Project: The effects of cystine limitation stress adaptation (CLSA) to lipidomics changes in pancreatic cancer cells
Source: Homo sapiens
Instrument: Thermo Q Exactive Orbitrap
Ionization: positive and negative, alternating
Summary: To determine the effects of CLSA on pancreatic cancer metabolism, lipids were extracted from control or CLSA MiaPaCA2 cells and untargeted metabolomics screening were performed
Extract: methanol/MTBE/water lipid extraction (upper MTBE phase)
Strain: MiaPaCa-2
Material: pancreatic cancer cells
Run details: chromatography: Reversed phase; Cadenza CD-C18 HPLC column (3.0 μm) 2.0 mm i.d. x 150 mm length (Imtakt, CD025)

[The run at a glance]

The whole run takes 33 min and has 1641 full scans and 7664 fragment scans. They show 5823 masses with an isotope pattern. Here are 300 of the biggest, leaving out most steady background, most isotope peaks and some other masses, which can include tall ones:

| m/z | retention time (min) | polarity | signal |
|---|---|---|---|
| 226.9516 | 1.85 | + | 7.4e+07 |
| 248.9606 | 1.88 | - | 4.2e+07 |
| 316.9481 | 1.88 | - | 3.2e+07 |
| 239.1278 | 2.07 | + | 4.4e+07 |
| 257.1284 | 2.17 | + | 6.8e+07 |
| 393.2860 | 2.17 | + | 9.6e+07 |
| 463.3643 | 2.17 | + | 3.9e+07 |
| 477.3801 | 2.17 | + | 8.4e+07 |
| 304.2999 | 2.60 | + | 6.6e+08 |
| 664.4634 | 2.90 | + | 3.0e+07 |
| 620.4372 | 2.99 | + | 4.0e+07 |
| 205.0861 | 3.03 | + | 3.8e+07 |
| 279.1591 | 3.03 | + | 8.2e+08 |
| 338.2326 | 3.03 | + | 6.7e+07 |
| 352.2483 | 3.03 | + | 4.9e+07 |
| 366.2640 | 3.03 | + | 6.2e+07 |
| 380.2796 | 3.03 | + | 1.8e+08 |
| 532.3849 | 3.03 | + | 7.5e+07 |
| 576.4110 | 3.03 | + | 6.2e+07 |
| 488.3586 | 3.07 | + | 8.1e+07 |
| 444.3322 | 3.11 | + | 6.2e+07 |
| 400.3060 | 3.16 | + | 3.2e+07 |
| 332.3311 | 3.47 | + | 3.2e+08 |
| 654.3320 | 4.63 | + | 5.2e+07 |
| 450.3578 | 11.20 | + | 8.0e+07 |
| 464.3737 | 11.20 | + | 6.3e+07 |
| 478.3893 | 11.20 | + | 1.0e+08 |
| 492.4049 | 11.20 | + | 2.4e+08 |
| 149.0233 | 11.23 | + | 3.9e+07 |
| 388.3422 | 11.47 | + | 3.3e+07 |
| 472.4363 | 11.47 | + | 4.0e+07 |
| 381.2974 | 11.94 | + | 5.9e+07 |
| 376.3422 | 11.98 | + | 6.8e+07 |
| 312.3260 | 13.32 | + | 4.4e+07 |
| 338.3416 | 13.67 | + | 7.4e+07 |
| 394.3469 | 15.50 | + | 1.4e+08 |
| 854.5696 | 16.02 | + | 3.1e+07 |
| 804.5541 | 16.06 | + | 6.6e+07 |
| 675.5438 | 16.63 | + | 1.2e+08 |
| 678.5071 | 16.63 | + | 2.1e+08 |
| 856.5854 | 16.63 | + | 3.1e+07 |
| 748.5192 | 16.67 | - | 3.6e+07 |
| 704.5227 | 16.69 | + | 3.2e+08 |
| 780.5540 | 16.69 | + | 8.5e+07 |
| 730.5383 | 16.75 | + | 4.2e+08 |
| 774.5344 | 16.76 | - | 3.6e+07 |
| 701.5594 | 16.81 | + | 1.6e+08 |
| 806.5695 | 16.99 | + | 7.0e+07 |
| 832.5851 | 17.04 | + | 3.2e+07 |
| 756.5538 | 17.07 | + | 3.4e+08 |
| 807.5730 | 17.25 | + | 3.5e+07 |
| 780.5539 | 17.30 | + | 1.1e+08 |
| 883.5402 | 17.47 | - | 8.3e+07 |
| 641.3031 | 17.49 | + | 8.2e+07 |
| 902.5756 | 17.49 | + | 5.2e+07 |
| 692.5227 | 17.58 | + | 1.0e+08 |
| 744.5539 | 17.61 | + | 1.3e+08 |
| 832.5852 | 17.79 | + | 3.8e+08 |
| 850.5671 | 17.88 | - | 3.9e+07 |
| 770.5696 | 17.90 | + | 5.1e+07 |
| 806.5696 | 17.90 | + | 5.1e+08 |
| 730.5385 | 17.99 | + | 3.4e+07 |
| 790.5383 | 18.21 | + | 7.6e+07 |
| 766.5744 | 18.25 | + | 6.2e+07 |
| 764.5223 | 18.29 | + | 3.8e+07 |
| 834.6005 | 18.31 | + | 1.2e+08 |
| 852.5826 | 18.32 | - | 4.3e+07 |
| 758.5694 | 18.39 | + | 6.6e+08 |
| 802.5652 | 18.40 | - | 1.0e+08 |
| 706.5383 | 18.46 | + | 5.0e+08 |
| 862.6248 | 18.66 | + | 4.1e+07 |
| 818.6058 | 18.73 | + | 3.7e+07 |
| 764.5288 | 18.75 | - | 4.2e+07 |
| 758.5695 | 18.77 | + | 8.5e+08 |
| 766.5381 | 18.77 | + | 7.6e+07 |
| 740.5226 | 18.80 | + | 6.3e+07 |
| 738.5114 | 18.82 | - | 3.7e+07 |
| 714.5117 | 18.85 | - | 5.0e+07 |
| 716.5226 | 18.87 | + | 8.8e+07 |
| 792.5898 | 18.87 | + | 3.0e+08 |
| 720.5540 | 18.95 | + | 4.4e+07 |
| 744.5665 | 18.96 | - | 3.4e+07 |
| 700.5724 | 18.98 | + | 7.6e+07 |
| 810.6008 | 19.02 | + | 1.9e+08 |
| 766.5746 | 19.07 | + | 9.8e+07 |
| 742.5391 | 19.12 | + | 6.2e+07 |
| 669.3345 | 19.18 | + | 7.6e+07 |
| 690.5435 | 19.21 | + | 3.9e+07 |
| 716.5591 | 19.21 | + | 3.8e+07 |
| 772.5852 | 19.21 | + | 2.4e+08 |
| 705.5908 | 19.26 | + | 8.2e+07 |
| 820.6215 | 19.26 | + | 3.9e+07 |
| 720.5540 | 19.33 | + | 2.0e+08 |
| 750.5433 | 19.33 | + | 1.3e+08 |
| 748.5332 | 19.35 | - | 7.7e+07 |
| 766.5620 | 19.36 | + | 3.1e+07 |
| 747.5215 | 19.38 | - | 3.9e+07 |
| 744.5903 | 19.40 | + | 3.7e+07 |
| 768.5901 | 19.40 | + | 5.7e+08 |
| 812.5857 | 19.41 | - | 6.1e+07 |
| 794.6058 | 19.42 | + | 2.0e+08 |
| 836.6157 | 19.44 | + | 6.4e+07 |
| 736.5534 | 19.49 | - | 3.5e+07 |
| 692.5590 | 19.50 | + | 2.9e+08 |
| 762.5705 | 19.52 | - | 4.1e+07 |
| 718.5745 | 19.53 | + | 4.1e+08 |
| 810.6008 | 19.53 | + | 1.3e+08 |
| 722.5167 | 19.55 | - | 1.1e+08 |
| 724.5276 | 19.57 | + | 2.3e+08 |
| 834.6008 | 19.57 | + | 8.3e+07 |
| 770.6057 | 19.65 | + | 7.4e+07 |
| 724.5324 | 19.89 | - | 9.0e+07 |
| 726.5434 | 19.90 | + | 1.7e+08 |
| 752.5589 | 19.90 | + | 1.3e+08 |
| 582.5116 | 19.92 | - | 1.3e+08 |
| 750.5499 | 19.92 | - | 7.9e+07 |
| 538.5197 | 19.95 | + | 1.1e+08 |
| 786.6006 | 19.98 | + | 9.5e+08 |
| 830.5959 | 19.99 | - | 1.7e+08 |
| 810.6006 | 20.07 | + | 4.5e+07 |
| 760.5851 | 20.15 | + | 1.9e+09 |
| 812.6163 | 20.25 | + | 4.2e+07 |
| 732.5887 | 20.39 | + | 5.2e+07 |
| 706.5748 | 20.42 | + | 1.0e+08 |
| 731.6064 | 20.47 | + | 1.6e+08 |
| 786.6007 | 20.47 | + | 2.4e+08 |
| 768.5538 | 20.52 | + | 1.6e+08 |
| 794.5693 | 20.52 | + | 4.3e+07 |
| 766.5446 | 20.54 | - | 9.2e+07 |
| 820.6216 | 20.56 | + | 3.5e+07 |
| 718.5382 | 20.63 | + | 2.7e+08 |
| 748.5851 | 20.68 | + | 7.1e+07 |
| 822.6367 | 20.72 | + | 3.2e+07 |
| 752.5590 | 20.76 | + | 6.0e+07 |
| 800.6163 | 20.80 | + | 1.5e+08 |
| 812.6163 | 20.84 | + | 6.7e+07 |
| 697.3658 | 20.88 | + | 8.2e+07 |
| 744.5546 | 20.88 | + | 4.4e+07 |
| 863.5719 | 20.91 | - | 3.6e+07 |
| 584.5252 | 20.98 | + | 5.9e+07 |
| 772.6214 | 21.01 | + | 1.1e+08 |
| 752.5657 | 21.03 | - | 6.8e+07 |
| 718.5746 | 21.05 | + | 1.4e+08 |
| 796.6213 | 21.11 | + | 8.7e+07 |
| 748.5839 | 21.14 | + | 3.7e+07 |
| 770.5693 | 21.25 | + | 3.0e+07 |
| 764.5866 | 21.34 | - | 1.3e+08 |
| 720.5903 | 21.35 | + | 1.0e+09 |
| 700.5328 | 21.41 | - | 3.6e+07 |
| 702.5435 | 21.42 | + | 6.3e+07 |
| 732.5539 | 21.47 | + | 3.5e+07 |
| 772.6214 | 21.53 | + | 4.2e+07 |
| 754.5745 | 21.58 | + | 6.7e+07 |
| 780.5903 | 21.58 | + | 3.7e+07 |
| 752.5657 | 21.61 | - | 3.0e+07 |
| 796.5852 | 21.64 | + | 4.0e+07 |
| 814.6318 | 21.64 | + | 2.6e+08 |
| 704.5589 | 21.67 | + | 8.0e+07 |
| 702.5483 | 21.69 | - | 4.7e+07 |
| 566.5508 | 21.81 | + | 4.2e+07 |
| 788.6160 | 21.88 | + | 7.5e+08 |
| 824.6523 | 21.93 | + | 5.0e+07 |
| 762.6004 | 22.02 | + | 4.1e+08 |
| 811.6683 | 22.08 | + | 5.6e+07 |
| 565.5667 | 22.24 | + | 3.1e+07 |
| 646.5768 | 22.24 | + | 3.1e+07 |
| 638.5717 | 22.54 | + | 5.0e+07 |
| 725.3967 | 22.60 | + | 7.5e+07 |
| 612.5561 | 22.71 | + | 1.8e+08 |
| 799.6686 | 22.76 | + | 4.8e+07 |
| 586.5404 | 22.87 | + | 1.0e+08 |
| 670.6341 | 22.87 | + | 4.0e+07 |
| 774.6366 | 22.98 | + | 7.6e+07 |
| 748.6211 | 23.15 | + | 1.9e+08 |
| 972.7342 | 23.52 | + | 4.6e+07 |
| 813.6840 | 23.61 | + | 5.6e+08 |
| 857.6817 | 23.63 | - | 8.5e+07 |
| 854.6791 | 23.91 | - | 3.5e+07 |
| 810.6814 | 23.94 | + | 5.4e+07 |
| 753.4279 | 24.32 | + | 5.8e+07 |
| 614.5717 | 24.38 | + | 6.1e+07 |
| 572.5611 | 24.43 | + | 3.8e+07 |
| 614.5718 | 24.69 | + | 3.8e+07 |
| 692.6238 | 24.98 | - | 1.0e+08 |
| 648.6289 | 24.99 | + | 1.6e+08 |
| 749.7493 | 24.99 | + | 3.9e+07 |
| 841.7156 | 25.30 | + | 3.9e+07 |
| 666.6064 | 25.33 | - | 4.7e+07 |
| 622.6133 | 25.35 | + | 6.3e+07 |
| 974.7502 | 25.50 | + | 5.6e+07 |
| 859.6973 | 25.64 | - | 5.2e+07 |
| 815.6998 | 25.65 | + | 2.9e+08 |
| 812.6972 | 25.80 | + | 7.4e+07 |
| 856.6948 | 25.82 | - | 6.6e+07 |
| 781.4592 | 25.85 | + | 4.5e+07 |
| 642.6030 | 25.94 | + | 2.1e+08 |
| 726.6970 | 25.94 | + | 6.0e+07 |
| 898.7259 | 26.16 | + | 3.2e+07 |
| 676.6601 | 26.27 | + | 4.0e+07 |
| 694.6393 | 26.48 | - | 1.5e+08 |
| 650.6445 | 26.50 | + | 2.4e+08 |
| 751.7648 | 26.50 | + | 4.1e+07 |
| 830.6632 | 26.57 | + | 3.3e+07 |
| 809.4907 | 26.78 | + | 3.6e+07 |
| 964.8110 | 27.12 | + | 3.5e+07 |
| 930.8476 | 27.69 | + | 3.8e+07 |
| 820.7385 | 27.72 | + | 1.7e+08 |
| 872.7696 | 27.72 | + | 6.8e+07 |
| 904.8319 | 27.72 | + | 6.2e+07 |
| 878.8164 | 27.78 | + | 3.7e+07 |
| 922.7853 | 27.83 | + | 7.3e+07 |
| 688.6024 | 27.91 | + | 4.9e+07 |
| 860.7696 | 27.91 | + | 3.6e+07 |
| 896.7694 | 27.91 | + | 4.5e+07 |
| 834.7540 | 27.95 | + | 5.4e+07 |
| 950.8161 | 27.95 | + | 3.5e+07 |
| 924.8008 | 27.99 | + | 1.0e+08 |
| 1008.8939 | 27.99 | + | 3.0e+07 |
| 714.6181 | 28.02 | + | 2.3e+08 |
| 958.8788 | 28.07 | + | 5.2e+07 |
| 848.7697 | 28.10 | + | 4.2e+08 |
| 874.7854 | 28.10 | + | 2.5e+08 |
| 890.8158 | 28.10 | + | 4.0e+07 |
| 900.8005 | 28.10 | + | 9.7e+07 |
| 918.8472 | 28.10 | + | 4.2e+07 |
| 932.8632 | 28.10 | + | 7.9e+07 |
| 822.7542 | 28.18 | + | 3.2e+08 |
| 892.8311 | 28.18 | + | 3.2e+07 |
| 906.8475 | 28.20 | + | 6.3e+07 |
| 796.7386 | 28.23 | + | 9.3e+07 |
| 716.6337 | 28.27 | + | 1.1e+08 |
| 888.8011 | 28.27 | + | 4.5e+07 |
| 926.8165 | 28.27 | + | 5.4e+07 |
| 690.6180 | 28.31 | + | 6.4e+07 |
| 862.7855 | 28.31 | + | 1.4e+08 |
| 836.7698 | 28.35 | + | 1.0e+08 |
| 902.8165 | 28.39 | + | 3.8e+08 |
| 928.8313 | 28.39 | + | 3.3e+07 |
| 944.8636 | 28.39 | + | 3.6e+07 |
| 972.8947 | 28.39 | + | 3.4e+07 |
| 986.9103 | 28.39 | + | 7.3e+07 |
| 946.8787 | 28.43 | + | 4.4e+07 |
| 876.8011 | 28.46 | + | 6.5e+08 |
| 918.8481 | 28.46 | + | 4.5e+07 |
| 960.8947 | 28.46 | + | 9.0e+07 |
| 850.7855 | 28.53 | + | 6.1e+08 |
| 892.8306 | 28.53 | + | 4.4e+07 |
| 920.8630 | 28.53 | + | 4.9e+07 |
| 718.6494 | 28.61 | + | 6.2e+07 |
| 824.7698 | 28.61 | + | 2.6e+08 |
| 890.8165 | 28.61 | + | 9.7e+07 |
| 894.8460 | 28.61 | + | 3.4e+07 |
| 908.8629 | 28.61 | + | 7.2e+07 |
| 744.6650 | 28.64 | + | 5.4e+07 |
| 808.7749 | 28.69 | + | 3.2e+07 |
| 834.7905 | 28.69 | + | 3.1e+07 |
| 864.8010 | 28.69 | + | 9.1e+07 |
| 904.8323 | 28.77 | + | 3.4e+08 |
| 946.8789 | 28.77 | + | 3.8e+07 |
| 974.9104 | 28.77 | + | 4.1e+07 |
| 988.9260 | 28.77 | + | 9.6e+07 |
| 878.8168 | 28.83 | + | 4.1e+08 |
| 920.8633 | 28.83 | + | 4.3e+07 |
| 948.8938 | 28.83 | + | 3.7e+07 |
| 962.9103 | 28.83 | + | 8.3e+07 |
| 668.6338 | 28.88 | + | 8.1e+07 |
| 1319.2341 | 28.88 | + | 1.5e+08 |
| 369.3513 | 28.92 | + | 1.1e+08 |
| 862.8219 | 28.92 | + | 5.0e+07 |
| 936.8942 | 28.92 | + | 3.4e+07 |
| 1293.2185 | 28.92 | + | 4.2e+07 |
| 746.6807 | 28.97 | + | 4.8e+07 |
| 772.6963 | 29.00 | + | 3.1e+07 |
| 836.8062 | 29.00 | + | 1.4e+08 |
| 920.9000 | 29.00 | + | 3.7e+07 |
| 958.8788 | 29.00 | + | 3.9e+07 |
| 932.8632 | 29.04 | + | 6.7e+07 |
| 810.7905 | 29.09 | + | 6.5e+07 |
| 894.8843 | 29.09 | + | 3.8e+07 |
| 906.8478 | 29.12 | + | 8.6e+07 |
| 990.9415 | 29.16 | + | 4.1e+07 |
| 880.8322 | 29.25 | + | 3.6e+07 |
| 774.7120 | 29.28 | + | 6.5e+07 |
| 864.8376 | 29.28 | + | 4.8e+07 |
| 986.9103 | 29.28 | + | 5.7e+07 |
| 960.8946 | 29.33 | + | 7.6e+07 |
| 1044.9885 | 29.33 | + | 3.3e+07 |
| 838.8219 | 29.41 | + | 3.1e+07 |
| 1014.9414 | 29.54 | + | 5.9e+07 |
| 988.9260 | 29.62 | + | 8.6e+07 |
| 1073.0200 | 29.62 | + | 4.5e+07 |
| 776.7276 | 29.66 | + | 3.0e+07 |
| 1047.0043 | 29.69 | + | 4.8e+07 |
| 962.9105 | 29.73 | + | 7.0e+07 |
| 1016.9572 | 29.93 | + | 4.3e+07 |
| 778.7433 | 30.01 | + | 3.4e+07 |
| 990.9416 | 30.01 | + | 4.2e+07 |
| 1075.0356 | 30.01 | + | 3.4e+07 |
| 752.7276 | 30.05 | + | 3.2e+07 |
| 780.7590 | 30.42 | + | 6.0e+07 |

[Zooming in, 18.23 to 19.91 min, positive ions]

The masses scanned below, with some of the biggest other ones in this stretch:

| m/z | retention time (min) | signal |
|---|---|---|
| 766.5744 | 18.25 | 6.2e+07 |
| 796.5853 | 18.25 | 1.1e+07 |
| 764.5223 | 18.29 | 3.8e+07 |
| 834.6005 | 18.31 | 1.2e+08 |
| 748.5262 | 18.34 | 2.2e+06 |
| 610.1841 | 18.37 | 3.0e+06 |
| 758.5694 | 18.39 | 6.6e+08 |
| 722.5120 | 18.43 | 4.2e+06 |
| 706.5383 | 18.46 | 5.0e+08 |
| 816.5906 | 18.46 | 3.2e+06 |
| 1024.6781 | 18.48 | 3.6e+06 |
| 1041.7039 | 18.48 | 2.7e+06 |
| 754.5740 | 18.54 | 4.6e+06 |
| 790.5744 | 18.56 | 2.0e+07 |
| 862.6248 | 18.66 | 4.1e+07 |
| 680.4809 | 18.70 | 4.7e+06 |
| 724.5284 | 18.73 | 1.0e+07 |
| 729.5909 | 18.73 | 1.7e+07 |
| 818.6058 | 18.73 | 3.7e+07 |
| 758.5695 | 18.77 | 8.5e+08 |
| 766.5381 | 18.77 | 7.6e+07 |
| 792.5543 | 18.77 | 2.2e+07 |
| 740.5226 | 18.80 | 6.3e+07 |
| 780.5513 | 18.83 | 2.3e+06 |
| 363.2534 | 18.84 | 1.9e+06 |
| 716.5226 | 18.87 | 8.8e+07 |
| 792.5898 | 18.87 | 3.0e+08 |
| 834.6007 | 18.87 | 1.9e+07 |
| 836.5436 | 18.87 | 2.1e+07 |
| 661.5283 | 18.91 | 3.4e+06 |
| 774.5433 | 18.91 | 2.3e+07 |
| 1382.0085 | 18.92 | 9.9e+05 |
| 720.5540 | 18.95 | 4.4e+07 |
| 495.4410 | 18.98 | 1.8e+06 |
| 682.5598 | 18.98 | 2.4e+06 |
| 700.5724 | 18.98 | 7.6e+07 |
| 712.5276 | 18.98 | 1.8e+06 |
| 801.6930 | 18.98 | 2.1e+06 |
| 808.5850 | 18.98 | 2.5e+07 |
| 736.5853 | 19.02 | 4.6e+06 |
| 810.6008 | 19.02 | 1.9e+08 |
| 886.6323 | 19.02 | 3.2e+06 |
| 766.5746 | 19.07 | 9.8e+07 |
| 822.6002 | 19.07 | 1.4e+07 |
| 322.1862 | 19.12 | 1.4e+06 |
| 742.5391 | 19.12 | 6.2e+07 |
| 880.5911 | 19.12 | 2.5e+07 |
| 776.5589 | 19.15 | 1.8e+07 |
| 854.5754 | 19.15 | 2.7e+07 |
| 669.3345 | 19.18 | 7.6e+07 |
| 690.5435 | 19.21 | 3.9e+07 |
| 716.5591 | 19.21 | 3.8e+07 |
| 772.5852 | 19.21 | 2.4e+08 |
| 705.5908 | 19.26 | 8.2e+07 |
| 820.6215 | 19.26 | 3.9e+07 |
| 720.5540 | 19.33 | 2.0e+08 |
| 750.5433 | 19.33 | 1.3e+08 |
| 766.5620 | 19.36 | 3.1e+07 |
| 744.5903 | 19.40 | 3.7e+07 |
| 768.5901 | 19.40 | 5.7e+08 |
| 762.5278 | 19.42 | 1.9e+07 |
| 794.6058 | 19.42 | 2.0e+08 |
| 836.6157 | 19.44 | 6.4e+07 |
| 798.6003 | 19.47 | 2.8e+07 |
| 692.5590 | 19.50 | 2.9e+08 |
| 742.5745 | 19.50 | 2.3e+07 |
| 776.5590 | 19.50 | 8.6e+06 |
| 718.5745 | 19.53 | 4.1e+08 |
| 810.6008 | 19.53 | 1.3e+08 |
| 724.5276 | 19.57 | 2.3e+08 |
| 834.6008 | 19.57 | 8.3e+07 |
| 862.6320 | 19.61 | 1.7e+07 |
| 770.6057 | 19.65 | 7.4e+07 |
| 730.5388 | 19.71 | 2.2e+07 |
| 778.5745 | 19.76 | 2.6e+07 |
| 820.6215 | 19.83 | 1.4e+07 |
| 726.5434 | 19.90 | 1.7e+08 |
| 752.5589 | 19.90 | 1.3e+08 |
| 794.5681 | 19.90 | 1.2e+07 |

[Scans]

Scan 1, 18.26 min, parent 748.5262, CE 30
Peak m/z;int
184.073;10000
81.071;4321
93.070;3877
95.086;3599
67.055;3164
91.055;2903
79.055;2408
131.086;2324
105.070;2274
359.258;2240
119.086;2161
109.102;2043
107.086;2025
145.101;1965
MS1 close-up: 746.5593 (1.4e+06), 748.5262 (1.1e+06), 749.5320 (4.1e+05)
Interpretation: Composition C43H75NO7P+; not identified further. Estimated probability 1.00. Likely class: Glycerophospholipids.
Fragment ions: 67.055: C5H7+ | 79.055: C6H7+ | 81.071: C6H9+ | 91.055: C7H7+ | 93.070: C7H9+ | 95.086: C7H11+ | 105.070: C8H9+ | 107.086: C8H11+ | 109.102: C8H13+ | 119.086: C9H11+ | 131.086: C10H11+ | 145.101: C11H13+ | 184.073: C5H15NO4P+ | 359.258: C23H35O3+

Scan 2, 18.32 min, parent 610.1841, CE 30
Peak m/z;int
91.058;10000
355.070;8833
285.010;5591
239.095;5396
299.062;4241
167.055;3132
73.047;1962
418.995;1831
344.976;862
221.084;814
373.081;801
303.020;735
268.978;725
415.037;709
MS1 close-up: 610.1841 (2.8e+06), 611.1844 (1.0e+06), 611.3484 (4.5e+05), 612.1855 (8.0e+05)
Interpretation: Likely siloxane background ion. Estimated probability 0.95.

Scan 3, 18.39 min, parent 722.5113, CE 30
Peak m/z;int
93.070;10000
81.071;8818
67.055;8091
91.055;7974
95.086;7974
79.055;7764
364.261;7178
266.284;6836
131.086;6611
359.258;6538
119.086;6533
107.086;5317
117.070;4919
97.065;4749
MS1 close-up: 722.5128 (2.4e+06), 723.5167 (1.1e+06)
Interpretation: Composition C41H73NO7P+; not identified further. Estimated probability 1.00. Likely class: Glycerophospholipids.
Fragment ions: 67.055: C5H7+ | 79.055: C6H7+ | 81.071: C6H9+ | 91.055: C7H7+ | 93.070: C7H9+ | 95.086: C7H11+ | 97.065: C6H9O+ | 107.086: C8H11+ | 117.070: C9H9+ | 119.086: C9H11+ | 131.086: C10H11+ | 266.284: C18H36N+ | 359.258: C23H35O3+ | 364.261: C18H39NO4P+

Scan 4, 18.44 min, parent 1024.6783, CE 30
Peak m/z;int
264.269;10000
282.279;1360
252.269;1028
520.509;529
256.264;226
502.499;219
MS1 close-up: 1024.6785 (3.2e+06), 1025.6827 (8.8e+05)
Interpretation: Likely formula C52H97NO18 ([M+H]+, ion C52H98NO18+). Estimated probability 0.98. Likely class: Sphingolipids.
Structure candidates for C52H97NO18 [M+H]+, most likely first: CCCCCCCCCCCCCC=CC(O)C(COC1OC(CO)C(OC2OC(CO)C(OC3OC(CO)C(O)C(O)C3O)C(O)C2O)C(O)C1O)NC(=O)CCCCCCCCCCCCCCC: 0.29 | iGb3Cer d18:1/16:0, CCCCCCCCCCCCCC=CC(O)C(COC1OC(CO)C(OC2OC(CO)C(O)C(OC3OC(CO)C(O)C(O)C3O)C2O)C(O)C1O)NC(=O)CCCCCCCCCCCCCCC: 0.09 | CCCCCCCCCCCCCC=CC(O)C(COC1OC(COC2OC(COC3OC(CO)C(O)C(O)C3O)C(O)C(O)C2O)C(O)C(O)C1O)NC(=O)CCCCCCCCCCCCCCC: 0.05 | not listed: 0.57
Fragment ions: 252.269: C17H34N+ | 264.269: C18H34N+ | 282.279: C18H36NO+

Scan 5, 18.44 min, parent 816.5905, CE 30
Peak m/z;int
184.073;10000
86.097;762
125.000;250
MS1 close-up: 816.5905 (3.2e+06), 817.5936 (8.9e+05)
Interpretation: Probably PC O-40:8, C48H82NO7P, as [M+H]+. Estimated probability 0.88.
Fragment ions: 86.097: C5H12N+ | 184.073: C5H15NO4P+

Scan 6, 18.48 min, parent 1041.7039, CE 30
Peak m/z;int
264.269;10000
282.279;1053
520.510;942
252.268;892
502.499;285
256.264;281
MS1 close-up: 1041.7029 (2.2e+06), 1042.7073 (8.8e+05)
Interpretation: Comes out with scan 4, and together they fit one molecule, C52H97NO18, as [M+H]+ there and [M+NH4]+ here. [M+NH4]+ of C52H97NO18; a weak lead is iGb3Cer d18:1/16:0, CCCCCCCCCCCCCC=CC(O)C(COC1OC(CO)C(OC2OC(CO)C(O)C(OC3OC(CO)C(O)C(O)C3O)C2O)C(O)C1O)NC(=O)CCCCCCCCCCCCCCC or something close to it. Estimated probability 0.52.
Fragment ions: 252.268: C17H34N+ | 264.269: C18H34N+ | 282.279: C18H36NO+

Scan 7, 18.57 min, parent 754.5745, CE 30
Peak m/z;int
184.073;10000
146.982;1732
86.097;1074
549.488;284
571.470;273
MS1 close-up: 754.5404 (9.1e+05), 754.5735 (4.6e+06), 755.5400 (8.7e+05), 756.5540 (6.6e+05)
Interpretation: Tentative composition C43H81NO7P+. Estimated probability 0.66.
Fragment ions: 86.097: C5H12N+ | 184.073: C5H15NO4P+

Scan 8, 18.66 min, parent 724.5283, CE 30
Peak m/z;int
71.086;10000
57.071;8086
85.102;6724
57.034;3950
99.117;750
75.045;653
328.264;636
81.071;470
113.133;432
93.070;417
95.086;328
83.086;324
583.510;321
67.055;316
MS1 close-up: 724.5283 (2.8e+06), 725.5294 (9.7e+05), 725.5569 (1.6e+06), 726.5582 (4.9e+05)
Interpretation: Tentative composition C41H75NO7P+. Estimated probability 0.53.
Fragment ions: 57.034: C3H5O+ | 57.071: C4H9+ | 71.086: C5H11+ | 75.045: C3H7O2+ | 81.071: C6H9+ | 85.102: C6H13+ | 93.070: C7H9+ | 99.117: C7H15+ | 113.133: C8H17+ | 328.264: C22H34NO+

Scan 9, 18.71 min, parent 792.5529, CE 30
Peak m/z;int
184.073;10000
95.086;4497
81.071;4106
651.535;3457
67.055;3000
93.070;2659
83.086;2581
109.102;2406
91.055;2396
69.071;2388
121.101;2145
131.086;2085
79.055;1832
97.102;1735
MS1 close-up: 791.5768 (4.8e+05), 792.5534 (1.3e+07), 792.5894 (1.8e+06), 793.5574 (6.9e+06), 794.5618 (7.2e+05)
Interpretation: Tentative composition C45H79NO8P+. Estimated probability 0.85. Likely class: Glycerophospholipids.
Fragment ions: 67.055: C5H7+ | 69.071: C5H9+ | 79.055: C6H7+ | 81.071: C6H9+ | 83.086: C6H11+ | 91.055: C7H7+ | 93.070: C7H9+ | 95.086: C7H11+ | 97.102: C7H13+ | 109.102: C8H13+ | 121.101: C9H13+ | 131.086: C10H11+ | 184.073: C5H15NO4P+ | 651.535: C43H71O4+

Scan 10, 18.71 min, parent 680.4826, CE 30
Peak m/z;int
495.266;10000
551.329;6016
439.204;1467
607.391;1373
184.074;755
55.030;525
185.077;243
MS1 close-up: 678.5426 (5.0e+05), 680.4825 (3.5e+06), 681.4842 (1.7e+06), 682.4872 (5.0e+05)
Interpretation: Tentative composition C42H67NO4P+. Estimated probability 0.64. Likely class: Organic phosphoric acids and derivatives.
Fragment ions: 184.074: C5H15NO4P+ | 439.204: C26H32O4P+ | 495.266: C30H40O4P+ | 551.329: C34H48O4P+ | 607.391: C38H56O4P+ (C4H11N lost)

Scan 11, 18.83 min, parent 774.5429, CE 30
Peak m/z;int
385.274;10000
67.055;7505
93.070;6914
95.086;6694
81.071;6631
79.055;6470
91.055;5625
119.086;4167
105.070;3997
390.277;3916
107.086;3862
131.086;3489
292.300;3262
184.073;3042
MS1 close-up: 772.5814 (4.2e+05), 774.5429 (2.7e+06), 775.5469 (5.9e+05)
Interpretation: Tentative composition C45H77NO7P+. Estimated probability 0.89. Likely class: Glycerophospholipids.
Fragment ions: 67.055: C5H7+ | 79.055: C6H7+ | 81.071: C6H9+ | 91.055: C7H7+ | 93.070: C7H9+ | 95.086: C7H11+ | 105.070: C8H9+ | 107.086: C8H11+ | 119.086: C9H11+ | 131.086: C10H11+ | 184.073: C5H15NO4P+ | 292.300: C20H38N+ | 385.274: C25H37O3+ | 390.277: C20H41NO4P+

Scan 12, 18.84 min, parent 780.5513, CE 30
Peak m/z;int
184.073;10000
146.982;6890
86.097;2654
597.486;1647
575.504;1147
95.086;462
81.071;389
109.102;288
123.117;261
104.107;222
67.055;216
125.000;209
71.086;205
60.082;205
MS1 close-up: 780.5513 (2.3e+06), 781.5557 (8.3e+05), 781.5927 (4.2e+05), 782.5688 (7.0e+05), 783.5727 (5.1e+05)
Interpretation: A weak lead: PC 36:5, C44H78NO8P, [M+H]+. Estimated probability 0.67.
Fragment ions: 86.097: C5H12N+ | 95.086: C7H11+ | 184.073: C5H15NO4P+ | 575.504: C37H67O4+

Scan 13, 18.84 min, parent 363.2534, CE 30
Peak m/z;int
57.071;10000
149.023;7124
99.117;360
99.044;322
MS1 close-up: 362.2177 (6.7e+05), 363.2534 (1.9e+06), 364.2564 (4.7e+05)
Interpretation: [M+H]+ of C22H34O4; a weak lead is Diheptyl phthalate, CCCCCCCOC(=O)c1ccccc1C(=O)OCCCCCCC or something close to it. Estimated probability 0.65. Likely class: Benzene and substituted derivatives.
Fragment ions: 57.071: C4H9+ | 149.023: C8H5O3+

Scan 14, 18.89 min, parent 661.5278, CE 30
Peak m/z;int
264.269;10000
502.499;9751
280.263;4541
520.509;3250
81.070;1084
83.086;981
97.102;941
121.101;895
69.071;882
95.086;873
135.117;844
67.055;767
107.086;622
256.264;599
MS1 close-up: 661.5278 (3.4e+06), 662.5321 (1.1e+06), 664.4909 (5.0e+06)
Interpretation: Probably PE-Cer 34:1;O2, C36H73N2O6P, as [M+H]+. Estimated probability 0.81.
Fragment ions: 67.055: C5H7+ | 69.071: C5H9+ | 81.070: C6H9+ | 83.086: C6H11+ | 95.086: C7H11+ | 97.102: C7H13+ | 107.086: C8H11+ | 121.101: C9H13+ | 135.117: C10H15+ | 256.264: C16H34NO+ | 264.269: C18H34N+ | 280.263: C18H34NO+ | 502.499: C34H64NO+ | 520.509: C34H66NO2+

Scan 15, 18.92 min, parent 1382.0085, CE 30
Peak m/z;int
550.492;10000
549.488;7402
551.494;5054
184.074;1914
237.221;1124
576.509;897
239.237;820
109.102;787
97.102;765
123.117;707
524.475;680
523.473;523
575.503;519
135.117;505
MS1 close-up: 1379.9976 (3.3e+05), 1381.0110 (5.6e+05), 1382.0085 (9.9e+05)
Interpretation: By mass alone: 135.117 C10H15+, 123.117 C9H15+, 109.102 C8H13+, 97.102 C7H13+. No formula scored well. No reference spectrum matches.

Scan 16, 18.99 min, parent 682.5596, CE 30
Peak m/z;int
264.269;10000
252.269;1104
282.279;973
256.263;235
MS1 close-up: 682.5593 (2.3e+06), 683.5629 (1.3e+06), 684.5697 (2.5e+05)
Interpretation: Probably HexCer 34:1;O2, C40H77NO8, as [M+H-H2O]+. Estimated probability 0.81.
Fragment ions: 252.269: C17H34N+ | 264.269: C18H34N+ | 282.279: C18H36NO+

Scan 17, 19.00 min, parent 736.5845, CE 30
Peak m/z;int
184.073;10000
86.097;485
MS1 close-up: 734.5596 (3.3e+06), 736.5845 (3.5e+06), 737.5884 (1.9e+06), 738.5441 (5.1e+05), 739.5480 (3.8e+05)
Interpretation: A weak lead: PC O-32:0;O, C40H82NO8P, [M+H]+. Estimated probability 0.80.
Fragment ions: 86.097: C5H12N+ | 184.073: C5H15NO4P+

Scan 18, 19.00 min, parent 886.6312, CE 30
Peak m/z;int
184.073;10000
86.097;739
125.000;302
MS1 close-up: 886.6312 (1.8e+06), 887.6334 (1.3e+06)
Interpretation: Likely formula C52H88NO8P ([M+H]+, ion C52H89NO8P+). Estimated probability 0.88. Likely class: Glycerophospholipids.
Fragment ions: 86.097: C5H12N+ | 184.073: C5H15NO4P+

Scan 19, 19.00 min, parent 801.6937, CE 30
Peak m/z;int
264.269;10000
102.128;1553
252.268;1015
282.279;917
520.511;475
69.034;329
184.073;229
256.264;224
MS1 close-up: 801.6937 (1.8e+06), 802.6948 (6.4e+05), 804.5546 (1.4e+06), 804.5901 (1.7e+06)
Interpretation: A weak lead: HexCer 40:1;O2, C46H89NO8, [M+NH4]+. Estimated probability 0.65.
Fragment ions: 102.128: C6H16N+ | 252.268: C17H34N+ | 264.269: C18H34N+ | 282.279: C18H36NO+ | 520.511: C34H66NO2+

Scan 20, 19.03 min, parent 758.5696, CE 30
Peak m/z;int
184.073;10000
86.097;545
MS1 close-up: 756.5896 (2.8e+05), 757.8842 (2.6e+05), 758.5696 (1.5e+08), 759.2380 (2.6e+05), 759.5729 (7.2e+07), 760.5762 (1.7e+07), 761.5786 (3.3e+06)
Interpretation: Level 3: PC 34:2 | C42H80NO8P | [M+H]+.
Fragment ions: 86.097: C5H12N+ | 184.073: C5H15NO4P+

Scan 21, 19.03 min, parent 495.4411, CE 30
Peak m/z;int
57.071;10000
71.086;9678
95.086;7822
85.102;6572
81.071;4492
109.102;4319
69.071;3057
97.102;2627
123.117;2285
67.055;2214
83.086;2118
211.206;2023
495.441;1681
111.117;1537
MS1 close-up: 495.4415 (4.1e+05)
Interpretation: Tentative composition C31H59O4+.
Fragment ions: 57.071: C4H9+ | 67.055: C5H7+ | 69.071: C5H9+ | 71.086: C5H11+ | 81.071: C6H9+ | 83.086: C6H11+ | 85.102: C6H13+ | 95.086: C7H11+ | 97.102: C7H13+ | 109.102: C8H13+ | 111.117: C8H15+ | 123.117: C9H15+ | 211.206: C14H27O+ | 495.441: precursor

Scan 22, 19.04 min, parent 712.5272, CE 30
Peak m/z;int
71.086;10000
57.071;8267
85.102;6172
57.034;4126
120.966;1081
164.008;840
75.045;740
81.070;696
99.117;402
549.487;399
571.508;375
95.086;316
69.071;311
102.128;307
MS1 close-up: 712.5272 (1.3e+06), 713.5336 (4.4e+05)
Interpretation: By mass alone: 85.102 C6H13+, 81.070 C6H9+, 75.045 C3H7O2+, 71.086 C5H11+. No formula scored well. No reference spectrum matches.

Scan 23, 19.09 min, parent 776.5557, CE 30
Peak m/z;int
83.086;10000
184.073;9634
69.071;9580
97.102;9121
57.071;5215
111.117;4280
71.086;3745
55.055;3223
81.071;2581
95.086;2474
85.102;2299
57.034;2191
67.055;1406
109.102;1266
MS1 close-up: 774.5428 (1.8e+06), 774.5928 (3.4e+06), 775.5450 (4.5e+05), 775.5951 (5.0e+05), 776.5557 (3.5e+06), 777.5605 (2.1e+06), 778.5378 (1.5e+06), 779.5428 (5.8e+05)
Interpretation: Tentative composition C45H79NO7P+. Estimated probability 0.71. Likely class: Glycerophospholipids.
Fragment ions: 55.055: C4H7+ | 57.034: C3H5O+ | 57.071: C4H9+ | 67.055: C5H7+ | 69.071: C5H9+ | 71.086: C5H11+ | 81.071: C6H9+ | 83.086: C6H11+ | 85.102: C6H13+ | 95.086: C7H11+ | 97.102: C7H13+ | 109.102: C8H13+ | 111.117: C8H15+ | 184.073: C5H15NO4P+

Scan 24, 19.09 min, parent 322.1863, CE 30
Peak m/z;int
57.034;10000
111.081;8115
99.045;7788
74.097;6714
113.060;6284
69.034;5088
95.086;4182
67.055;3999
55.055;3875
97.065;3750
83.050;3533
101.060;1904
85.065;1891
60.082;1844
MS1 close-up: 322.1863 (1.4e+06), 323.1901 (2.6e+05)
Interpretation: Tentative composition C14H28NO7+. Estimated probability 0.76.
Fragment ions: 55.055: C4H7+ | 57.034: C3H5O+ | 67.055: C5H7+ | 69.034: C4H5O+ | 83.050: C5H7O+ | 85.065: C5H9O+ | 95.086: C7H11+ | 97.065: C6H9O+ | 99.045: C5H7O2+ | 101.060: C5H9O2+ | 111.081: C7H11O+ | 113.060: C6H9O2+

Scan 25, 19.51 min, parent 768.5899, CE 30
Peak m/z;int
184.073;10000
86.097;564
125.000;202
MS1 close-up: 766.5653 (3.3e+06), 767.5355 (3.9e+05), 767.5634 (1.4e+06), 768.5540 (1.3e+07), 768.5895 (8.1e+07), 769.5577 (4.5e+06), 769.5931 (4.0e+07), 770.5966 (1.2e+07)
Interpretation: Level 3: PC O-36:4 | C44H82NO7P | [M+H]+.
Fragment ions: 86.097: C5H12N+ | 184.073: C5H15NO4P+

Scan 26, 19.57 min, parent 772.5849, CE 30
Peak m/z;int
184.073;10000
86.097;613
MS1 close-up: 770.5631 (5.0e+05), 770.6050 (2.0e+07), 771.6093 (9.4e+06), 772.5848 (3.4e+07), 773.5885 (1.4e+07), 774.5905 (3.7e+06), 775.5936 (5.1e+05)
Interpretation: Composition C43H83NO8P+; not identified further. Estimated probability 1.00. Likely class: Glycerophospholipids.
Fragment ions: 86.097: C5H12N+ | 184.073: C5H15NO4P+

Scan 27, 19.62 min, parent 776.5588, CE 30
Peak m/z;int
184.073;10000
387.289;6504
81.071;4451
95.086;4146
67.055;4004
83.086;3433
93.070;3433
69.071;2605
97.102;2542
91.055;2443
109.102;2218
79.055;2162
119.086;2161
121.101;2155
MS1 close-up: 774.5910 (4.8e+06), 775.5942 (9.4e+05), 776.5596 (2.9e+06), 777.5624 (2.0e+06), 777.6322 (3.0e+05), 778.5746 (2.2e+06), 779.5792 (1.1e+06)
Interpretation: Composition C45H79NO7P+; not identified further. Estimated probability 0.95. Likely class: Glycerophospholipids.
Fragment ions: 67.055: C5H7+ | 69.071: C5H9+ | 79.055: C6H7+ | 81.071: C6H9+ | 83.086: C6H11+ | 91.055: C7H7+ | 93.070: C7H9+ | 95.086: C7H11+ | 97.102: C7H13+ | 109.102: C8H13+ | 119.086: C9H11+ | 121.101: C9H13+ | 184.073: C5H15NO4P+ | 387.289: C25H39O3+

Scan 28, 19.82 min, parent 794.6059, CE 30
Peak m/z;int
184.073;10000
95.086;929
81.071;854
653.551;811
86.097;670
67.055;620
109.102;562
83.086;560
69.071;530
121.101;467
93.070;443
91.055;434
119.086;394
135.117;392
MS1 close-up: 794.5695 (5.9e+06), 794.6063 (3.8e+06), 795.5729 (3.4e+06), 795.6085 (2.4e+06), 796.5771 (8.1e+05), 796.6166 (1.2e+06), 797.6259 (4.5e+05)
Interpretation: Probably PC O-38:5, C46H84NO7P, as [M+H]+. Estimated probability 0.83. The spectrum may be mixed.
Fragment ions: 67.055: C5H7+ | 69.071: C5H9+ | 81.071: C6H9+ | 83.086: C6H11+ | 86.097: C5H12N+ | 91.055: C7H7+ | 93.070: C7H9+ | 95.086: C7H11+ | 109.102: C8H13+ | 121.101: C9H13+ | 184.073: C5H15NO4P+

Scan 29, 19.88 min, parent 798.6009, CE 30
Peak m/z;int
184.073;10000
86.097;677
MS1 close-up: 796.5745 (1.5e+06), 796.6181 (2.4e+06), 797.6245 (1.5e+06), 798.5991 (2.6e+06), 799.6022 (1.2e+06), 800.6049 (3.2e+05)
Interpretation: Tentative composition C45H85NO8P+. Estimated probability 0.89. Likely class: Glycerophospholipids.
Fragment ions: 86.097: C5H12N+ | 184.073: C5H15NO4P+

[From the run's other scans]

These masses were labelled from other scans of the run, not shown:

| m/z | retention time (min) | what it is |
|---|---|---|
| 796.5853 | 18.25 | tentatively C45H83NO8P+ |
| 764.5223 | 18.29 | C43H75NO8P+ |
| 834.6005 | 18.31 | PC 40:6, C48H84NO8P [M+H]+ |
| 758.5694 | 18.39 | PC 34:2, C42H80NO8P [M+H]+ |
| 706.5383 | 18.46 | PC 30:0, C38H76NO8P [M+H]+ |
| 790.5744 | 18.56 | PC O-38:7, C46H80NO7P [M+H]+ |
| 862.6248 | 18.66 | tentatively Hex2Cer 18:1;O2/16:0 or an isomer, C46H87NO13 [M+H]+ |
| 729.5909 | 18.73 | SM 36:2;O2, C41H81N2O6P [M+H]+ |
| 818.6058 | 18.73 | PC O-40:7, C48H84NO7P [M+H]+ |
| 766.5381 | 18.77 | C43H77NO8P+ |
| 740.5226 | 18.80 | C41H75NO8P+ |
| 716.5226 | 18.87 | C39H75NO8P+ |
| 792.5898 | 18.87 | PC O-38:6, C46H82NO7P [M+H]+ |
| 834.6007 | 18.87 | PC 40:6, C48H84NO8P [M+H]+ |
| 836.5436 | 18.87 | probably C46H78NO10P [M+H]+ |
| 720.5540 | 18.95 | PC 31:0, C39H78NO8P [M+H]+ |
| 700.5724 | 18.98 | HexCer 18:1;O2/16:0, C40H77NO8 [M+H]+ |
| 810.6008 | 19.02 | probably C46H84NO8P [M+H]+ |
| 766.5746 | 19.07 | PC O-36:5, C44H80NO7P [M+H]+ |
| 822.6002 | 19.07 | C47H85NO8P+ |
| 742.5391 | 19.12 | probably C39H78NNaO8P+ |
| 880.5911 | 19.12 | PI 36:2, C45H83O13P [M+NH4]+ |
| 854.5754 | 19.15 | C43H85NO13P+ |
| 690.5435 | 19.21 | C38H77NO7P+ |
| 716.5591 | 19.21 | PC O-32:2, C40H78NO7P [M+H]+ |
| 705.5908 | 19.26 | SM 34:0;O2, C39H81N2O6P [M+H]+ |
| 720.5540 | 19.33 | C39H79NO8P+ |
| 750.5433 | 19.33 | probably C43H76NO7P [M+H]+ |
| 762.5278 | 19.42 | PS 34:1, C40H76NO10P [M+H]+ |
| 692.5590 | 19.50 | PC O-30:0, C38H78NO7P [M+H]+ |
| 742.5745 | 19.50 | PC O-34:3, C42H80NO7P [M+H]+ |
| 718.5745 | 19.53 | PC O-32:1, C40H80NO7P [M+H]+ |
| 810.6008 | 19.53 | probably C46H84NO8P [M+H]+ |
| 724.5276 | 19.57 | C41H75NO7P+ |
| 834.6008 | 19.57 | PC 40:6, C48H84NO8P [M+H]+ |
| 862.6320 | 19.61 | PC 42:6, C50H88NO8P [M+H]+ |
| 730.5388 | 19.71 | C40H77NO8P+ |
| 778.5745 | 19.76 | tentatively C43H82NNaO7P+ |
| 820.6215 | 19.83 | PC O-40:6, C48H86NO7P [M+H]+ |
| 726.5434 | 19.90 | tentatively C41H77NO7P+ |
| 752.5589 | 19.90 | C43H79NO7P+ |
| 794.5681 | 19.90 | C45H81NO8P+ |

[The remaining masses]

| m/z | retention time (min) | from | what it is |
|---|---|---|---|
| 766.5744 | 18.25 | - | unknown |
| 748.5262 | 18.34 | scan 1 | C43H75NO7P+ |
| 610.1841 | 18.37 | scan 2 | probably a siloxane background ion |
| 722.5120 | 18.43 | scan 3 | C41H73NO7P+ |
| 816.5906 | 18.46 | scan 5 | likely PC O-40:8, C48H82NO7P [M+H]+ |
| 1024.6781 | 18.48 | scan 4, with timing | probably [M+H]+ of the molecule that gives 1041.7039 (tentatively iGb3Cer d18:1/16:0 or an isomer) |
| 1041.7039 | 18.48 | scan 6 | tentatively iGb3Cer d18:1/16:0 or an isomer, C52H97NO18 [M+NH4]+ |
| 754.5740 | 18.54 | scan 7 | tentatively C43H81NO7P+ |
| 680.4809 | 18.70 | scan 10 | tentatively C42H67NO4P+ |
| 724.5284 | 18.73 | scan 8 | tentatively C41H75NO7P+ |
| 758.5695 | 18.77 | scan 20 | PC 34:2, C42H80NO8P [M+H]+ |
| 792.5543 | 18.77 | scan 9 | tentatively C45H79NO8P+ |
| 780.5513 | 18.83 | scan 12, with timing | tentatively PC 36:5, C44H78NO8P [M+H]+, though it may just be [M+Na]+ of the molecule that gives 758.5695 (PC 34:2) |
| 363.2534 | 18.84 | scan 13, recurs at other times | tentatively Diheptyl phthalate or an isomer, C22H34O4 [M+H]+, usually a lab contaminant (perhaps background, or a peak's tail) |
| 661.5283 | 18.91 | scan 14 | likely PE-Cer 34:1;O2, C36H73N2O6P [M+H]+ |
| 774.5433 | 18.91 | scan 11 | tentatively C45H77NO7P+ |
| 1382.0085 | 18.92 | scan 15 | unknown |
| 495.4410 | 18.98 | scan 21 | tentatively C31H59O4+ |
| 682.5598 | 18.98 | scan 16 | likely HexCer 34:1;O2, C40H77NO8 [M+H-H2O]+ |
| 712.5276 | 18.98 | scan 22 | unknown |
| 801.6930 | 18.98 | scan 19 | tentatively HexCer 40:1;O2, C46H89NO8 [M+NH4]+ |
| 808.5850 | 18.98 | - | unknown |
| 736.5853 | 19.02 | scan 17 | tentatively PC O-32:0;O, C40H82NO8P [M+H]+ |
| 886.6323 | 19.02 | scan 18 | probably C52H88NO8P [M+H]+ |
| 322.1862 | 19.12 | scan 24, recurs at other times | tentatively C14H28NO7+ (perhaps background, or a peak's tail) |
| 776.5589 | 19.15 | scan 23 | tentatively C45H79NO7P+ |
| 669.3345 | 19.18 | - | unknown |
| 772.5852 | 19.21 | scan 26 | C43H83NO8P+ |
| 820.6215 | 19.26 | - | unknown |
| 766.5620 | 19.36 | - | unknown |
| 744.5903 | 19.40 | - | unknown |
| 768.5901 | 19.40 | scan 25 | PC O-36:4, C44H82NO7P [M+H]+ |
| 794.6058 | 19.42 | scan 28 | likely PC O-38:5, C46H84NO7P [M+H]+ (the spectrum may be mixed) |
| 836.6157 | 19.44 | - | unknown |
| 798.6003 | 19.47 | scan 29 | tentatively C45H85NO8P+ |
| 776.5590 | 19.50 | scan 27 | C45H79NO7P+ |
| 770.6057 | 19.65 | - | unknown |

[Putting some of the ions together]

- At 18.48 min, 2 masses probably come from one molecule, tentatively iGb3Cer d18:1/16:0 or an isomer (C52H97NO18): 1041.7039 [M+NH4]+ and 1024.6781 [M+H]+.